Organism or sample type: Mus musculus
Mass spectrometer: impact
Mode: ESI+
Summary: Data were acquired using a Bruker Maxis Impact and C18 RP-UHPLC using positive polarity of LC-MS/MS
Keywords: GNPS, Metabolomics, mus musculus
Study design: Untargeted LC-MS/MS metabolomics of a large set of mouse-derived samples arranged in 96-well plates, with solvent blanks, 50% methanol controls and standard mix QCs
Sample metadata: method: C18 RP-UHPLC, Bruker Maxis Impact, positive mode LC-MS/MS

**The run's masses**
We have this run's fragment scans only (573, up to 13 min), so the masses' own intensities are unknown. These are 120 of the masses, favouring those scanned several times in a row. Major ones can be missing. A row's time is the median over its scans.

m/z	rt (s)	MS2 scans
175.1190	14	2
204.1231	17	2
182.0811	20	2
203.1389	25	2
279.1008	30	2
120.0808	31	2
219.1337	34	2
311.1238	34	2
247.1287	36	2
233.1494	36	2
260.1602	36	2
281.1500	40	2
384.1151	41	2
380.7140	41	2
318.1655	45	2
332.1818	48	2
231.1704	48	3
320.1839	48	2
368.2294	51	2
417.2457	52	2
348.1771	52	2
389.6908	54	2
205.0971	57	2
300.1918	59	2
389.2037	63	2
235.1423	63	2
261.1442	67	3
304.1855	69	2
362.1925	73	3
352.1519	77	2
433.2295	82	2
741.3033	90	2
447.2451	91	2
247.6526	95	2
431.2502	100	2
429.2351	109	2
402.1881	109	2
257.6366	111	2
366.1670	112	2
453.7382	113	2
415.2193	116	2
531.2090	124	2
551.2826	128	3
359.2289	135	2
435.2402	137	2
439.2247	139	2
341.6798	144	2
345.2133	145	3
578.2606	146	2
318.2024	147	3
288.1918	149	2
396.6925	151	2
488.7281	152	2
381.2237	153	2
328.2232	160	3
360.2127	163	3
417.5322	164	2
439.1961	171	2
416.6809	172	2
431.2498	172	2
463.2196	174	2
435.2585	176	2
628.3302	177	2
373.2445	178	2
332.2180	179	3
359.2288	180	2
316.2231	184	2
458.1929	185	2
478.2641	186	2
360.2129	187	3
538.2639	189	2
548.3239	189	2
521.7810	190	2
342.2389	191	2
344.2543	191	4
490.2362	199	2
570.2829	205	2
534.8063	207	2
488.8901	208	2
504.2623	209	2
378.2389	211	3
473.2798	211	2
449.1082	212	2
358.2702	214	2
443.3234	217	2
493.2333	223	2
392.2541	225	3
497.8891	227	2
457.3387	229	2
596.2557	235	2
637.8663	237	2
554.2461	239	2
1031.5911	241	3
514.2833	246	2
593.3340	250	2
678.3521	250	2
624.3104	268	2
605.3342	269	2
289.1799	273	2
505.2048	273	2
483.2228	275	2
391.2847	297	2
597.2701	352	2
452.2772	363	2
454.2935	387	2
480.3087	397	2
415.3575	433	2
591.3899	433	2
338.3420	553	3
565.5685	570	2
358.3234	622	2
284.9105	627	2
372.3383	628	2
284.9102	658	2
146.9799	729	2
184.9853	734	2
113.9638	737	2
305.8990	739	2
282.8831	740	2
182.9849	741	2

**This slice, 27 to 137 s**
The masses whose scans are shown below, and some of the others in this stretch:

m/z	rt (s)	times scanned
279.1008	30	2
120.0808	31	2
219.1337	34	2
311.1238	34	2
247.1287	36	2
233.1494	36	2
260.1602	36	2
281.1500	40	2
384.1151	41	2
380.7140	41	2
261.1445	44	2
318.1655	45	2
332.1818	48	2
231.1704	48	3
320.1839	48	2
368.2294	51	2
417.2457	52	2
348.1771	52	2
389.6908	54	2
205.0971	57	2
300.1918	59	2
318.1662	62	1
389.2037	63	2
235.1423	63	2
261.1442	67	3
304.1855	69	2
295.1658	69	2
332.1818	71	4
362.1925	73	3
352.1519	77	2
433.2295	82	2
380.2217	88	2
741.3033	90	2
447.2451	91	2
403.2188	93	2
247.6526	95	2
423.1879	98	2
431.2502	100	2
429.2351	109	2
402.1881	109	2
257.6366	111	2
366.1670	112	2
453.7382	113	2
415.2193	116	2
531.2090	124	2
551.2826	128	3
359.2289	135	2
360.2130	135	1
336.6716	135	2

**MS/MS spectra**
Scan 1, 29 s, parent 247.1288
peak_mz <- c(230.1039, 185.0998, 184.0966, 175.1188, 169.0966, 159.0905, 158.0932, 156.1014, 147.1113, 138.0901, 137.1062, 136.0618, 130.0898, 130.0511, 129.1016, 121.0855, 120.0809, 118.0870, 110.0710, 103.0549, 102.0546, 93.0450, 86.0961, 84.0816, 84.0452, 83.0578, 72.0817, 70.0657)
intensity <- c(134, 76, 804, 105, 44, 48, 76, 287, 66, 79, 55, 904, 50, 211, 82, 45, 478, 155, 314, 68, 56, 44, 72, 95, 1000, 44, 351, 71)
Ion C10H19N2O5+, likely [M+H]+ of C10H18N2O5; structure open. (p = 0.92). Class: Carboxylic acids and derivatives.
Peak formulas, by exact mass:
m/z 70.0657 C4H8N+
m/z 72.0817 C4H10N+
m/z 84.0452 C4H6NO+
m/z 84.0816 C5H10N+
m/z 86.0961 C5H12N+
m/z 93.0450 C5H5N2+
m/z 102.0546 C4H8NO2+
m/z 103.0549 C8H7+
m/z 118.0870 C5H12NO2+
m/z 129.1016 C6H13N2O+
m/z 156.1014 C8H14NO2+
m/z 169.0966 C8H13N2O2+
m/z 184.0966 C9H14NO3+
Structure candidates for C10H18N2O5 [M+H]+, most likely first:
gamma-glutamylvaline, CC(C)C(NC(=O)CCC(N)C(=O)O)C(=O)O, p=55%
2-amino-5-[[(1S)-1-carboxybutyl]amino]-5-oxopentanoic acid, CCCC(NC(=O)CCC(N)C(=O)O)C(=O)O, p=4%
H-glu-val-oh, CC(C)C(NC(=O)C(N)CCC(=O)O)C(=O)O, p=3%
something else, p=38%

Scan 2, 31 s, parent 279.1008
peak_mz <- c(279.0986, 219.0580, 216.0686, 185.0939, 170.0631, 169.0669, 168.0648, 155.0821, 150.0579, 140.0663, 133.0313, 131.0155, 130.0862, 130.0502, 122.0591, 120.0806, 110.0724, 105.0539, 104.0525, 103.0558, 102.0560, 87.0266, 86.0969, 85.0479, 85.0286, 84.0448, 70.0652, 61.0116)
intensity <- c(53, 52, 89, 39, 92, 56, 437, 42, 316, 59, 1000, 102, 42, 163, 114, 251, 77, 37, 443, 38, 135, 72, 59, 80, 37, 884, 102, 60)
C10H18N2O5S, [M+H]+: gamma-Glutamylmethionine or an isomer (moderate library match). N(=C(O)CCC(N)C(=O)O)C(CCSC)C(=O)O. Belongs to Organic acids and derivatives > Carboxylic acids and derivatives.
Peak formulas, by exact mass:
m/z 61.0116 C2H5S+
m/z 84.0448 C4H6NO+
m/z 85.0286 C4H5O2+
m/z 87.0266 C4H7S+
m/z 104.0525 C4H10NS+
m/z 122.0591 C7H8NO+
m/z 130.0502 C5H8NO3+
m/z 131.0155 C5H7O2S+
m/z 133.0313 C5H9O2S+
m/z 150.0579 C5H12NO2S+
m/z 168.0648 C8H10NO3+
m/z 170.0631 C8H12NOS+
m/z 216.0686 C9H14NO3S+
m/z 279.0986 C10H19N2O5S+ precursor

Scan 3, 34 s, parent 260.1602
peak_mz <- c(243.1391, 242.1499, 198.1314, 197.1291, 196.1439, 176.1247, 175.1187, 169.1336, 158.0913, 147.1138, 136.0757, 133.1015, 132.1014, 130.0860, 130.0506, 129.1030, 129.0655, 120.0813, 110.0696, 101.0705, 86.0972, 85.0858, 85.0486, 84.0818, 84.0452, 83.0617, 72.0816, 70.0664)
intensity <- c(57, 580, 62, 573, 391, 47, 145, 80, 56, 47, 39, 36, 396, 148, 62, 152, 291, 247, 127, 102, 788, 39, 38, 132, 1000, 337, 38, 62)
Ion C11H22N3O4+, likely [M+H]+ of C11H21N3O4; structure open. (p = 0.95). Class: Carboxylic acids and derivatives.
Peak formulas, by exact mass:
m/z 84.0452 C4H6NO+
m/z 86.0972 C5H12N+
m/z 101.0705 C4H9N2O+
m/z 129.0655 C5H9N2O2+
m/z 129.1030 C6H13N2O+
m/z 130.0506 C5H8NO3+
m/z 130.0860 C6H12NO2+
m/z 132.1014 C6H14NO2+
m/z 147.1138 C6H15N2O2+
m/z 169.1336 C9H17N2O+
m/z 196.1439 C10H18N3O+
m/z 197.1291 C10H17N2O2+
m/z 242.1499 C11H20N3O3+
Structure candidates for C11H21N3O4 [M+H]+, most likely first:
Gln-Ile, CCC(C)C(NC(=O)C(N)CCC(N)=O)C(=O)O, p=10%
Gln-Leu, CC(C)CC(NC(=O)C(N)CCC(N)=O)C(=O)O, p=6%
something else, p=84%

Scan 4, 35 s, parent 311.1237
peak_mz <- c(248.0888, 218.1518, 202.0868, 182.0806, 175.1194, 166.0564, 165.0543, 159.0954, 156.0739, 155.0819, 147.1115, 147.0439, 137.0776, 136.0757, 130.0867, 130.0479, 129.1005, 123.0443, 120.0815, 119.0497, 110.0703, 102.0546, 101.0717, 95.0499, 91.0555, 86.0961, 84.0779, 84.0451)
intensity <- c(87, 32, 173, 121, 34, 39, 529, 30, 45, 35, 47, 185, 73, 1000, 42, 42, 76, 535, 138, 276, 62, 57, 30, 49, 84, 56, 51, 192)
Formula C14H18N2O6, ion [M+H]+. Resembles Glutamyltyrosine (NC(CCC(=O)NC(Cc1ccc(O)cc1)C(=O)O)C(=O)O) but not peak for peak; possibly an isomer. (Carboxylic acids and derivatives).
Peak formulas, by exact mass:
m/z 84.0451 C4H6NO+
m/z 95.0499 C6H7O+
m/z 119.0497 C8H7O+
m/z 123.0443 C7H7O2+
m/z 147.0439 C9H7O2+
m/z 165.0543 C9H9O3+
m/z 182.0806 C9H12NO3+
m/z 202.0868 C12H12NO2+

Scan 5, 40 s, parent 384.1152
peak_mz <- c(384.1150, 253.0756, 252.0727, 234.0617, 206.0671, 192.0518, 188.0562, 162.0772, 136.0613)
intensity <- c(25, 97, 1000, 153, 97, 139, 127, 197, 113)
S-N6-succinyladenosine, C14H17N5O8, [M+H]+, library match (level 2). SMILES O=C(O)CC(Nc1ncnc2c1ncn2C1OC(CO)C(O)C1O)C(=O)O. Belongs to Nucleosides, nucleotides, and analogues > Purine nucleosides.
Peak formulas, by exact mass:
m/z 162.0772 C7H8N5+
m/z 192.0518 C7H6N5O2+
m/z 206.0671 C8H8N5O2+
m/z 252.0727 C9H10N5O4+
m/z 384.1150 C14H18N5O8+ precursor

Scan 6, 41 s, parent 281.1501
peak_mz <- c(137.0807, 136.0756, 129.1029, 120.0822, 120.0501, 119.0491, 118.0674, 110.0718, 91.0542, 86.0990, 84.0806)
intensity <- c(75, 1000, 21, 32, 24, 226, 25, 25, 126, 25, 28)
Level 3: C14H20N2O4 | [M+H]+ | Tyrosyl-Valine or isomer | CC(C)C(NC(=O)C(N)Cc1ccc(O)cc1)C(=O)O. Class: Carboxylic acids and derivatives.
Peak formulas, by exact mass:
m/z 91.0542 C7H7+
m/z 119.0491 C8H7O+

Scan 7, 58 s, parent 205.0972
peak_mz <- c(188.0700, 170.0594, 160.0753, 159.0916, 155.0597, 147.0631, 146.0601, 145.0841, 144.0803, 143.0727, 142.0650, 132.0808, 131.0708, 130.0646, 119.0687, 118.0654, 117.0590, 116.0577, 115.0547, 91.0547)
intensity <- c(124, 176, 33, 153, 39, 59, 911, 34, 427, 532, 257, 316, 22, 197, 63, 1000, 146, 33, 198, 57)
C11H12N2O2, seen as [M+H]+. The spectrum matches Tryptophan, NC(Cc1c[nH]c2ccccc12)C(=O)O (MSI level 2). Stereochemistry is not determined. Compound class: Organoheterocyclic compounds / Indoles and derivatives.
Peak formulas, by exact mass:
m/z 91.0547 C7H7+
m/z 115.0547 C9H7+
m/z 118.0654 C8H8N+
m/z 130.0646 C9H8N+ indolylmethyl (quinolinium)
m/z 132.0808 C9H10N+
m/z 142.0650 C10H8N+
m/z 143.0727 C10H9N+•
m/z 144.0803 C10H10N+
m/z 146.0601 C9H8NO+
m/z 159.0916 C10H11N2+ tryptophan immonium
m/z 170.0594 C11H8NO+
m/z 188.0700 C11H10NO2+

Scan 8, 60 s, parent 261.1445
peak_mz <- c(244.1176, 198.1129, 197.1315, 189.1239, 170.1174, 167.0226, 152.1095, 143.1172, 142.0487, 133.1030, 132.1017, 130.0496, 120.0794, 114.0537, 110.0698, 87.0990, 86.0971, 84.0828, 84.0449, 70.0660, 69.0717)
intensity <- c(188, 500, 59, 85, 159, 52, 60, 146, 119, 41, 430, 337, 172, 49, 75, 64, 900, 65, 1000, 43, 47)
Formula C11H20N2O5, ion [M+H]+. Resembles gamma-Glutamylleucine (CC(C)CC(NC(=O)CCC(N)C(=O)O)C(=O)O) but not peak for peak; possibly an isomer. Belongs to Organic acids and derivatives / Carboxylic acids and derivatives.
Peak formulas, by exact mass:
m/z 84.0449 C4H6NO+
m/z 86.0971 C5H12N+
m/z 130.0496 C5H8NO3+
m/z 132.1017 C6H14NO2+
m/z 170.1174 C9H16NO2+
m/z 198.1129 C10H16NO3+

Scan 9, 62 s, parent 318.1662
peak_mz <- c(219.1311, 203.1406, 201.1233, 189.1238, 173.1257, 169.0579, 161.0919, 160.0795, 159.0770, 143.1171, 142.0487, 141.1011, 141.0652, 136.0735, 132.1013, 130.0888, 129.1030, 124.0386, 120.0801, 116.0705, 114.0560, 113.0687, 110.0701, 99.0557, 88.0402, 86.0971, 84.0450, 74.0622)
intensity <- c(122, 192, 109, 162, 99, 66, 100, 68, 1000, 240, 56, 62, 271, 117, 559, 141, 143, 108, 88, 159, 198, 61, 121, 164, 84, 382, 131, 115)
Ion C13H24N3O6+, likely [M+H]+ of C13H23N3O6; structure open. (p = 0.98). Class: Polypeptides.
Peak formulas, by exact mass:
m/z 84.0450 C4H6NO+
m/z 86.0971 C5H12N+
m/z 88.0402 C3H6NO2+
m/z 99.0557 C4H7N2O+
m/z 116.0705 C5H10NO2+
m/z 124.0386 C6H6NO2+
m/z 129.1030 C6H13N2O+
m/z 132.1013 C6H14NO2+
m/z 141.0652 C6H9N2O2+
m/z 143.1171 C7H15N2O+
m/z 159.0770 C6H11N2O3+
m/z 161.0919 C6H13N2O3+
m/z 189.1238 C8H17N2O3+
m/z 201.1233 C9H17N2O3+
Structure candidates for C13H23N3O6 [M+H]+, most likely first:
Asp-Ala-Ile, CCC(C)C(NC(=O)C(C)NC(=O)C(N)CC(=O)O)C(=O)O, p=7%
Asp-Ala-Leu, CC(C)CC(NC(=O)C(C)NC(=O)C(N)CC(=O)O)C(=O)O, p=6%
something else, p=87%

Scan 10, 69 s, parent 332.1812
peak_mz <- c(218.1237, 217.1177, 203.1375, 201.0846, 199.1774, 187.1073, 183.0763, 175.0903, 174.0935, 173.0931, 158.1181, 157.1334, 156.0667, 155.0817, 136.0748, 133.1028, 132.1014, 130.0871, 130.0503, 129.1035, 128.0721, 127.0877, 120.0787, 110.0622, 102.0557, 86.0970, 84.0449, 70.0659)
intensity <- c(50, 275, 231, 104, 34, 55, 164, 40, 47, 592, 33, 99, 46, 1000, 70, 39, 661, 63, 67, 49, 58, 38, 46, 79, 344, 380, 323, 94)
Ion C14H26N3O6+, likely [M+H]+ of C14H25N3O6; structure open. (p = 1.00).
Peak formulas, by exact mass:
m/z 70.0659 C4H8N+
m/z 84.0449 C4H6NO+
m/z 86.0970 C5H12N+
m/z 102.0557 C4H8NO2+
m/z 130.0503 C5H8NO3+
m/z 130.0871 C6H12NO2+
m/z 132.1014 C6H14NO2+
m/z 155.0817 C7H11N2O2+
m/z 157.1334 C8H17N2O+
m/z 183.0763 C8H11N2O3+
m/z 187.1073 C8H15N2O3+
m/z 217.1177 C9H17N2O4+
Structure candidates for C14H25N3O6 [M+H]+, most likely first:
Glu-Ala-Leu, CC(C)CC(NC(=O)C(C)NC(=O)C(N)CCC(=O)O)C(=O)O, p=8%
Glu-Ala-Ile, CCC(C)C(NC(=O)C(C)NC(=O)C(N)CCC(=O)O)C(=O)O, p=4%
something else, p=88%

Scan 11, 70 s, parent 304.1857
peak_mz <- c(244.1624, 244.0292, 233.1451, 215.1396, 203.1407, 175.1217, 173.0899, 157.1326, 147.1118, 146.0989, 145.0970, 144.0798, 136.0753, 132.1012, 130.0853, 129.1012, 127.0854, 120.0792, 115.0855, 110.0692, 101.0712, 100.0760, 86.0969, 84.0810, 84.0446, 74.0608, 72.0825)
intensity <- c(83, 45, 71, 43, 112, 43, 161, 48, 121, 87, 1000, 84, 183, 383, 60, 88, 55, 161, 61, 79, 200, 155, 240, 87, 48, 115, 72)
Ion C13H26N3O5+, likely [M+H]+ of C13H25N3O5; structure open. (p = 0.90).
Peak formulas, by exact mass:
m/z 74.0608 C3H8NO+
m/z 84.0446 C4H6NO+
m/z 84.0810 C5H10N+
m/z 86.0969 C5H12N+
m/z 100.0760 C5H10NO+
m/z 101.0712 C4H9N2O+
m/z 130.0853 C6H12NO2+
m/z 132.1012 C6H14NO2+
m/z 144.0798 C10H10N+
m/z 145.0970 C6H13N2O2+
m/z 157.1326 C8H17N2O+
m/z 203.1407 C12H17N3+•
m/z 215.1396 C10H19N2O3+
Structure candidates for C13H25N3O5 [M+H]+, most likely first:
Thr-Ala-Leu, CC(C)CC(NC(=O)C(C)NC(=O)C(N)C(C)O)C(=O)O, p=10%
Thr-Ala-Ile, CCC(C)C(NC(=O)C(C)NC(=O)C(N)C(C)O)C(=O)O, p=10%
something else, p=80%

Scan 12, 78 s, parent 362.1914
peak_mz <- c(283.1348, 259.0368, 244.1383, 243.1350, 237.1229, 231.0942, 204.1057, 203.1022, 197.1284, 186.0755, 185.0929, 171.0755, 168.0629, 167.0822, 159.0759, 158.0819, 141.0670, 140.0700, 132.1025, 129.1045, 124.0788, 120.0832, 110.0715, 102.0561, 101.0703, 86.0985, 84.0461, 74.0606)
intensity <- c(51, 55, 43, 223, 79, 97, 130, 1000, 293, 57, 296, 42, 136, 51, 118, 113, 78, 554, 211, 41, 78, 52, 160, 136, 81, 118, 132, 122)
Ion C15H28N3O7+, likely [M+H]+ of C15H27N3O7; structure open. (p = 0.96).
Peak formulas, by exact mass:
m/z 74.0606 C3H8NO+
m/z 101.0703 C4H9N2O+
m/z 110.0715 C5H8N3+
m/z 132.1025 C6H14NO2+
m/z 140.0700 C7H10NO2+
m/z 158.0819 C7H12NO3+
m/z 159.0759 C6H11N2O3+
m/z 167.0822 C8H11N2O2+
m/z 171.0755 C7H11N2O3+
m/z 185.0929 C8H13N2O3+
m/z 186.0755 C8H12NO4+
m/z 197.1284 C10H17N2O2+
m/z 203.1022 C8H15N2O4+
m/z 237.1229 C12H17N2O3+
m/z 243.1350 C11H19N2O4+
Structure candidates for C15H27N3O7 [M+H]+, most likely first:
Thr-Glu-Leu, CC(C)CC(NC(=O)C(CCC(=O)O)NC(=O)C(N)C(C)O)C(=O)O, p=16%
Thr-Glu-Ile, CCC(C)C(NC(=O)C(CCC(=O)O)NC(=O)C(N)C(C)O)C(=O)O, p=14%
something else, p=70%

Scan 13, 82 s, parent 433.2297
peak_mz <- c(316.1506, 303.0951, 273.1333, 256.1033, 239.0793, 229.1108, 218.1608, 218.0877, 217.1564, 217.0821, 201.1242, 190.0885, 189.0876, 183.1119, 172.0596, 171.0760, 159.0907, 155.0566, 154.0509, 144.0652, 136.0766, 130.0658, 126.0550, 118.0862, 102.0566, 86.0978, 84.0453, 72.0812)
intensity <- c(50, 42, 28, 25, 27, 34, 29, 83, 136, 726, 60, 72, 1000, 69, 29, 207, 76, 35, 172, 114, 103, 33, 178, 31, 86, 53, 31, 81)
Ion C18H33N4O8+, likely [M+H]+ of C18H32N4O8; structure open. (p = 0.95).
Peak formulas, by exact mass:
m/z 72.0812 C4H10N+
m/z 126.0550 C6H8NO2+
m/z 144.0652 C6H10NO3+
m/z 159.0907 C10H11N2+
m/z 171.0760 C7H11N2O3+
m/z 183.1119 C9H15N2O2+
m/z 189.0876 C7H13N2O4+
m/z 201.1242 C9H17N2O3+
m/z 217.0821 C8H13N2O5+
m/z 217.1564 C13H19N3+•
m/z 316.1506 C13H22N3O6+
Structure candidates for C18H32N4O8 [M+H]+, most likely first:
CC(C)C(NC(=O)C(NC(=O)C(CCC(=O)O)NC(=O)C(N)CO)C(C)C)C(=O)O (in silico), p=18%
something else, p=82%

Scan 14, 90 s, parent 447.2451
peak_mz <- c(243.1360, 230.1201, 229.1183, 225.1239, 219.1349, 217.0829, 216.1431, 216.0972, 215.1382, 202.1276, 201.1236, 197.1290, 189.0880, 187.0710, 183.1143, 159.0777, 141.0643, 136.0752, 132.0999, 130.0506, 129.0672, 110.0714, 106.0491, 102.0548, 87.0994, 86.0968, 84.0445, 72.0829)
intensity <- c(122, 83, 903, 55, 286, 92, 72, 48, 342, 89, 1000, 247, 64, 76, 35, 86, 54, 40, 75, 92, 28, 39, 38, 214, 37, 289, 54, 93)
Ion C19H35N4O8+, likely [M+H]+ of C19H34N4O8; structure open. (p = 0.98). Class: Polypeptides.
Peak formulas, by exact mass:
m/z 84.0445 C4H6NO+
m/z 86.0968 C5H12N+
m/z 102.0548 C4H8NO2+
m/z 130.0506 C5H8NO3+
m/z 187.0710 C7H11N2O4+
m/z 197.1290 C10H17N2O2+
m/z 201.1236 C9H17N2O3+
m/z 215.1382 C10H19N2O3+
m/z 216.0972 C8H14N3O4+
m/z 225.1239 C11H17N2O3+
m/z 229.1183 C10H17N2O4+
m/z 243.1360 C14H17N3O+•
Structure candidates for C19H34N4O8 [M+H]+, most likely first:
CC(C)CC(NC(=O)C(CCC(=O)O)NC(=O)C(N)C(C)C)C(=O)NC(CO)C(=O)O (in silico), p=12%
CCC(C)C(NC(=O)C(CCC(=O)O)NC(=O)C(N)C(C)C)C(=O)NC(CO)C(=O)O (in silico), p=5%
something else, p=83%

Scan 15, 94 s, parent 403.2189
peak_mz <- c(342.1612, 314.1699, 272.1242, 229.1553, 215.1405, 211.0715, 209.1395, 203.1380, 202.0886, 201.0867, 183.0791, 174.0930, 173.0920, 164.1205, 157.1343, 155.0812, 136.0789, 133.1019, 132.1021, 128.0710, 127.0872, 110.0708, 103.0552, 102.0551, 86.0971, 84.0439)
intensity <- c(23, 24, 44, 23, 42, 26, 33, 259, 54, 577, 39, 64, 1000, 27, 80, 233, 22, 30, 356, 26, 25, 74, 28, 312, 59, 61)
Ion C17H31N4O7+, likely [M+H]+ of C17H30N4O7; structure open. (p = 1.00). Class: Polypeptides.
Peak formulas, by exact mass:
m/z 84.0439 C4H6NO+
m/z 86.0971 C5H12N+
m/z 102.0551 C4H8NO2+
m/z 110.0708 C5H8N3+
m/z 132.1021 C6H14NO2+
m/z 155.0812 C7H11N2O2+
m/z 157.1343 C8H17N2O+
m/z 173.0920 C7H13N2O3+
m/z 201.0867 C8H13N2O4+
m/z 203.1380 C9H19N2O3+
m/z 272.1242 C11H18N3O5+

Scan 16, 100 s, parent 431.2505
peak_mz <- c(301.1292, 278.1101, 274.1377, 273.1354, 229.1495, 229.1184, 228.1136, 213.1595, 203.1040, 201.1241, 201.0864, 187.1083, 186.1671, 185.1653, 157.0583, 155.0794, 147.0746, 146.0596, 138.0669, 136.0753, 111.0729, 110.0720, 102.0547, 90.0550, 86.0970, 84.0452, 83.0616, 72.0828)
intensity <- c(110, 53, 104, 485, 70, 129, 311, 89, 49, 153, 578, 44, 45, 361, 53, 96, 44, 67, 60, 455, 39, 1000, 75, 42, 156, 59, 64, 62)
Ion C19H35N4O7+, likely [M+H]+ of C19H34N4O7; structure open. (p = 0.94).
Peak formulas, by exact mass:
m/z 84.0452 C4H6NO+
m/z 86.0970 C5H12N+
m/z 90.0550 C3H8NO2+
m/z 102.0547 C4H8NO2+
m/z 110.0720 C5H8N3+
m/z 138.0669 C6H8N3O+
m/z 146.0596 C9H8NO+
m/z 185.1653 C10H21N2O+
m/z 187.1083 C8H15N2O3+
m/z 201.0864 C8H13N2O4+
m/z 201.1241 C9H17N2O3+
m/z 213.1595 C11H21N2O2+
m/z 228.1136 C13H14N3O+
m/z 273.1354 C16H19NO3+•
m/z 301.1292 C14H21O7+

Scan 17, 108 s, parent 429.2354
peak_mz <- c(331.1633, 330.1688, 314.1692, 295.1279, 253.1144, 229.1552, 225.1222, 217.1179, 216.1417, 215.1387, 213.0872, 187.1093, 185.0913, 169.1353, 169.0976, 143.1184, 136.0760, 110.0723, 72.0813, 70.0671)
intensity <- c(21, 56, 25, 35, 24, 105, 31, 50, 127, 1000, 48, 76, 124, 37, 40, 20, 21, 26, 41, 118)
Ion C19H33N4O7+, likely [M+H]+ of C19H32N4O7; structure open. (p = 0.94). Class: Polypeptides.
Peak formulas, by exact mass:
m/z 72.0813 C4H10N+
m/z 185.0913 C8H13N2O3+
m/z 213.0872 C9H13N2O4+
m/z 215.1387 C10H19N2O3+
m/z 217.1179 C9H17N2O4+
m/z 229.1552 C11H21N2O3+
Structure candidates for C19H32N4O7 [M+H]+, most likely first:
CC(C)C(N)C(=O)NC(CC(=O)O)C(=O)N1CCCC1C(=O)NC(C(=O)O)C(C)C (in silico), p=22%
something else, p=78%

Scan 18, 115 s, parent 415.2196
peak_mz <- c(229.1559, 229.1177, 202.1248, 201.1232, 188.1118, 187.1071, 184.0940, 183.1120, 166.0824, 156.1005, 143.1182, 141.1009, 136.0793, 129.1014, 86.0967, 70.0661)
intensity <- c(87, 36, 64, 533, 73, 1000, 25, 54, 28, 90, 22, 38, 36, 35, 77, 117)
Ion C18H31N4O7+, likely [M+H]+ of C18H30N4O7; structure open. (p = 0.99). Class: Polypeptides.
Peak formulas, by exact mass:
m/z 70.0661 C4H8N+
m/z 86.0967 C5H12N+
m/z 183.1120 C9H15N2O2+
m/z 187.1071 C8H15N2O3+
m/z 201.1232 C9H17N2O3+
Structure candidates for C18H30N4O7 [M+H]+, most likely first:
CCC(C)C(NC(=O)C(N)CC(=O)O)C(=O)N1CCCC1C(=O)NC(C)C(=O)O (in silico), p=8%
CC(C)CC(NC(=O)C(N)CC(=O)O)C(=O)N1CCCC1C(=O)NC(C)C(=O)O (in silico), p=4%
something else, p=88%

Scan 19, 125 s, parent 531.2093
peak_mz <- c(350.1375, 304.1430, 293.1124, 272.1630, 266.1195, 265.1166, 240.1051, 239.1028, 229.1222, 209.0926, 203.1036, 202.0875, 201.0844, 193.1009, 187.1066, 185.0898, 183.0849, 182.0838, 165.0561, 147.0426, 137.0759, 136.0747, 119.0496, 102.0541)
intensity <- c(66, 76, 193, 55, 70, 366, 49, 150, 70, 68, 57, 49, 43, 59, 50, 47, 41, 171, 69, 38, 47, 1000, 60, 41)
Ion C25H31N4O9+, likely [M+H]+ of C25H30N4O9; structure open. (p = 0.98). Class: Polypeptides.
Peak formulas, by exact mass:
m/z 102.0541 C4H8NO2+
m/z 119.0496 C8H7O+
m/z 182.0838 C12H10N2+•
m/z 193.1009 C15H13+
m/z 209.0926 C10H13N2O3+
m/z 229.1222 C15H17O2+
m/z 239.1028 C11H15N2O4+
m/z 293.1124 C14H17N2O5+
Structure candidates for C25H30N4O9 [M+H]+, most likely first:
NC(Cc1ccc(O)cc1)C(=O)NC(CCC(=O)O)C(=O)NCC(=O)NC(Cc1ccc(O)cc1)C(=O)O (in silico), p=21%
something else, p=79%

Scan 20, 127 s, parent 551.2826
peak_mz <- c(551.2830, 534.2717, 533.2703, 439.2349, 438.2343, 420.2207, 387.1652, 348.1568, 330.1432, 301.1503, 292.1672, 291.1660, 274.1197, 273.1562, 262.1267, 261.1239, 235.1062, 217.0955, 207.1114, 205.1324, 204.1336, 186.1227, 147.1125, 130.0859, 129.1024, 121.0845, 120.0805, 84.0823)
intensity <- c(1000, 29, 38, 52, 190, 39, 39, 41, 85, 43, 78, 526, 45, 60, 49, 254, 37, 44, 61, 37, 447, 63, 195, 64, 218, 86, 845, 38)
Ion C25H39N6O8+, likely [M+H]+ of C25H38N6O8; structure open. (p = 0.98). Class: Polypeptides.
Peak formulas, by exact mass:
m/z 129.1024 C6H13N2O+
m/z 130.0859 C6H12NO2+
m/z 147.1125 C6H15N2O2+
m/z 204.1336 C8H18N3O3+
m/z 261.1239 C14H17N2O3+
m/z 273.1562 C11H21N4O4+
m/z 291.1660 C11H23N4O5+
m/z 301.1503 C12H21N4O5+
m/z 387.1652 C19H23N4O5+
m/z 438.2343 C20H32N5O6+
m/z 533.2703 C25H37N6O7+
m/z 551.2830 C25H39N6O8+ precursor
Structure candidates for C25H38N6O8 [M+H]+, most likely first:
CC(=O)NC(C)C(=O)NC(Cc1ccccc1)C(=O)NC(CO)C(=O)NCC(=O)NC(CCCCN)C(=O)O (in silico), p=23%
something else, p=77%

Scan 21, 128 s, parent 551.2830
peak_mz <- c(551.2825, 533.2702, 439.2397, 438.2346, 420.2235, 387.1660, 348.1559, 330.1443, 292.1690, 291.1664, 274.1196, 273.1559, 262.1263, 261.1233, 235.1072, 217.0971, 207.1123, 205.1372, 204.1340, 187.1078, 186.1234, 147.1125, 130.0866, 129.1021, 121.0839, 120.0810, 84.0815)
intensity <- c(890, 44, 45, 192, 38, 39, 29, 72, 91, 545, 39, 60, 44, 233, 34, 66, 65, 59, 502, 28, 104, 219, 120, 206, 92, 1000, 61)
Ion C25H39N6O8+, likely [M+H]+ of C25H38N6O8; structure open. (p = 0.98). Class: Polypeptides.
Peak formulas, by exact mass:
m/z 84.0815 C5H10N+
m/z 129.1021 C6H13N2O+
m/z 130.0866 C6H12NO2+
m/z 147.1125 C6H15N2O2+
m/z 186.1234 C8H16N3O2+
m/z 204.1340 C8H18N3O3+
m/z 207.1123 C11H15N2O2+
m/z 217.0971 C12H13N2O2+
m/z 261.1233 C14H17N2O3+
m/z 273.1559 C11H21N4O4+
m/z 291.1664 C11H23N4O5+
m/z 330.1443 C17H20N3O4+
m/z 438.2346 C20H32N5O6+
m/z 533.2702 C25H37N6O7+
m/z 551.2825 C25H39N6O8+ precursor
Structure candidates for C25H38N6O8 [M+H]+, most likely first:
CC(=O)NC(C)C(=O)NC(Cc1ccccc1)C(=O)NC(CO)C(=O)NCC(=O)NC(CCCCN)C(=O)O (in silico), p=23%
something else, p=77%

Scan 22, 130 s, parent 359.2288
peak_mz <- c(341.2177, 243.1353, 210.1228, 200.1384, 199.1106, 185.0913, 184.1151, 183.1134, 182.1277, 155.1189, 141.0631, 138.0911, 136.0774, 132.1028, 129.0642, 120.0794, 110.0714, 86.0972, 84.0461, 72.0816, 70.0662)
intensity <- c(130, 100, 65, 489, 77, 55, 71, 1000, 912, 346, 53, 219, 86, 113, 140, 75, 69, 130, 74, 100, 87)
Composition C16H31N4O5+; not identified further. This ion alone may not settle the call. (p = 0.90).
Peak formulas, by exact mass:
m/z 72.0816 C4H10N+
m/z 86.0972 C5H12N+
m/z 110.0714 C5H8N3+
m/z 132.1028 C6H14NO2+
m/z 138.0911 C8H12NO+
m/z 155.1189 C8H15N2O+
m/z 183.1134 C9H15N2O2+
m/z 185.0913 C8H13N2O3+
m/z 200.1384 C9H18N3O2+
m/z 210.1228 C10H16N3O2+
m/z 341.2177 C16H29N4O4+

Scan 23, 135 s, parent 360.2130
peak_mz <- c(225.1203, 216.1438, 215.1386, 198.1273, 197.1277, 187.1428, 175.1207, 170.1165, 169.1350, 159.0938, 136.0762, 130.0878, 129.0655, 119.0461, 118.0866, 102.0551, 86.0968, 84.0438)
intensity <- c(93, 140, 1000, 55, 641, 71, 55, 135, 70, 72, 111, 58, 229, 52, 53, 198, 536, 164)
Ion C16H30N3O6+, likely [M+H]+ of C16H29N3O6; structure open. (p = 0.98).
Peak formulas, by exact mass:
m/z 84.0438 C4H6NO+
m/z 86.0968 C5H12N+
m/z 102.0551 C4H8NO2+
m/z 118.0866 C5H12NO2+
m/z 119.0461 C3H7N2O3+
m/z 129.0655 C5H9N2O2+
m/z 197.1277 C10H17N2O2+
m/z 198.1273 C14H16N+
m/z 215.1386 C10H19N2O3+
Structure candidates for C16H29N3O6 [M+H]+, most likely first:
Glu-Ile-Val, CCC(C)C(NC(=O)C(N)CCC(=O)O)C(=O)NC(C(=O)O)C(C)C, p=12%
Glu-Leu-Val, CC(C)CC(NC(=O)C(N)CCC(=O)O)C(=O)NC(C(=O)O)C(C)C, p=8%
something else, p=80%

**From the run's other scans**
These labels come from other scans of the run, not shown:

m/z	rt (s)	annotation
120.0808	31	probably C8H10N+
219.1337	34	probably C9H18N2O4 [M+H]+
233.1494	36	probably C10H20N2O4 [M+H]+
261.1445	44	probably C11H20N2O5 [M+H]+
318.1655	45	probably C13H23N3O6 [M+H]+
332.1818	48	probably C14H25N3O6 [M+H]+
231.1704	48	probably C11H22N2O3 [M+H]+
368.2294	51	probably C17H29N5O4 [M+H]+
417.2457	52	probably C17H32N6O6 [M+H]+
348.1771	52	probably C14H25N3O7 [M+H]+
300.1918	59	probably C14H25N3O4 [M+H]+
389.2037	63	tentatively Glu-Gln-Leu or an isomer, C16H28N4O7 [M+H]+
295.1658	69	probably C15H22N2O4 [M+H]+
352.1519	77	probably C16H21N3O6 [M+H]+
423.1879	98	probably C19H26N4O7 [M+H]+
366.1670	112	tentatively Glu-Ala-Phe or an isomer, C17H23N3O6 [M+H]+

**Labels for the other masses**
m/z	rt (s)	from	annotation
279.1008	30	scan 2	tentatively gamma-Glutamylmethionine or an isomer, C10H18N2O5S [M+H]+
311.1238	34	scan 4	tentatively Glutamyltyrosine or an isomer, C14H18N2O6 [M+H]+
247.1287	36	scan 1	probably C10H18N2O5 [M+H]+
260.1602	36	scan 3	probably C11H21N3O4 [M+H]+
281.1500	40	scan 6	tentatively Tyrosyl-Valine or an isomer, C14H20N2O4 [M+H]+
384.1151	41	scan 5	putatively S-N6-succinyladenosine, C14H17N5O8 [M+H]+
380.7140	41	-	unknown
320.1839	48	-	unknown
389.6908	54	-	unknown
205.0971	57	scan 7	putatively Tryptophan, C11H12N2O2 [M+H]+
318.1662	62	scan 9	probably C13H23N3O6 [M+H]+
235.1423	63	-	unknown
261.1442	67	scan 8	tentatively gamma-Glutamylleucine or an isomer, C11H20N2O5 [M+H]+
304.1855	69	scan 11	probably C13H25N3O5 [M+H]+
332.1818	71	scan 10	probably C14H25N3O6 [M+H]+
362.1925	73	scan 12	probably C15H27N3O7 [M+H]+
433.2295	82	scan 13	probably C18H32N4O8 [M+H]+
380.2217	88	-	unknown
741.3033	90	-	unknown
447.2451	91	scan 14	probably C19H34N4O8 [M+H]+
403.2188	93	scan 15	probably C17H30N4O7 [M+H]+
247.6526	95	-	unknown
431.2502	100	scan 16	probably C19H34N4O7 [M+H]+
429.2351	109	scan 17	probably C19H32N4O7 [M+H]+
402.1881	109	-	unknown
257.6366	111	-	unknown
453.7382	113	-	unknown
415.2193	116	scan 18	probably C18H30N4O7 [M+H]+
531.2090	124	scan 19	probably C25H30N4O9 [M+H]+
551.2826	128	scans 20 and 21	probably C25H38N6O8 [M+H]+
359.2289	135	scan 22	probably C16H31N4O5+
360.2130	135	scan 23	probably C16H29N3O6 [M+H]+
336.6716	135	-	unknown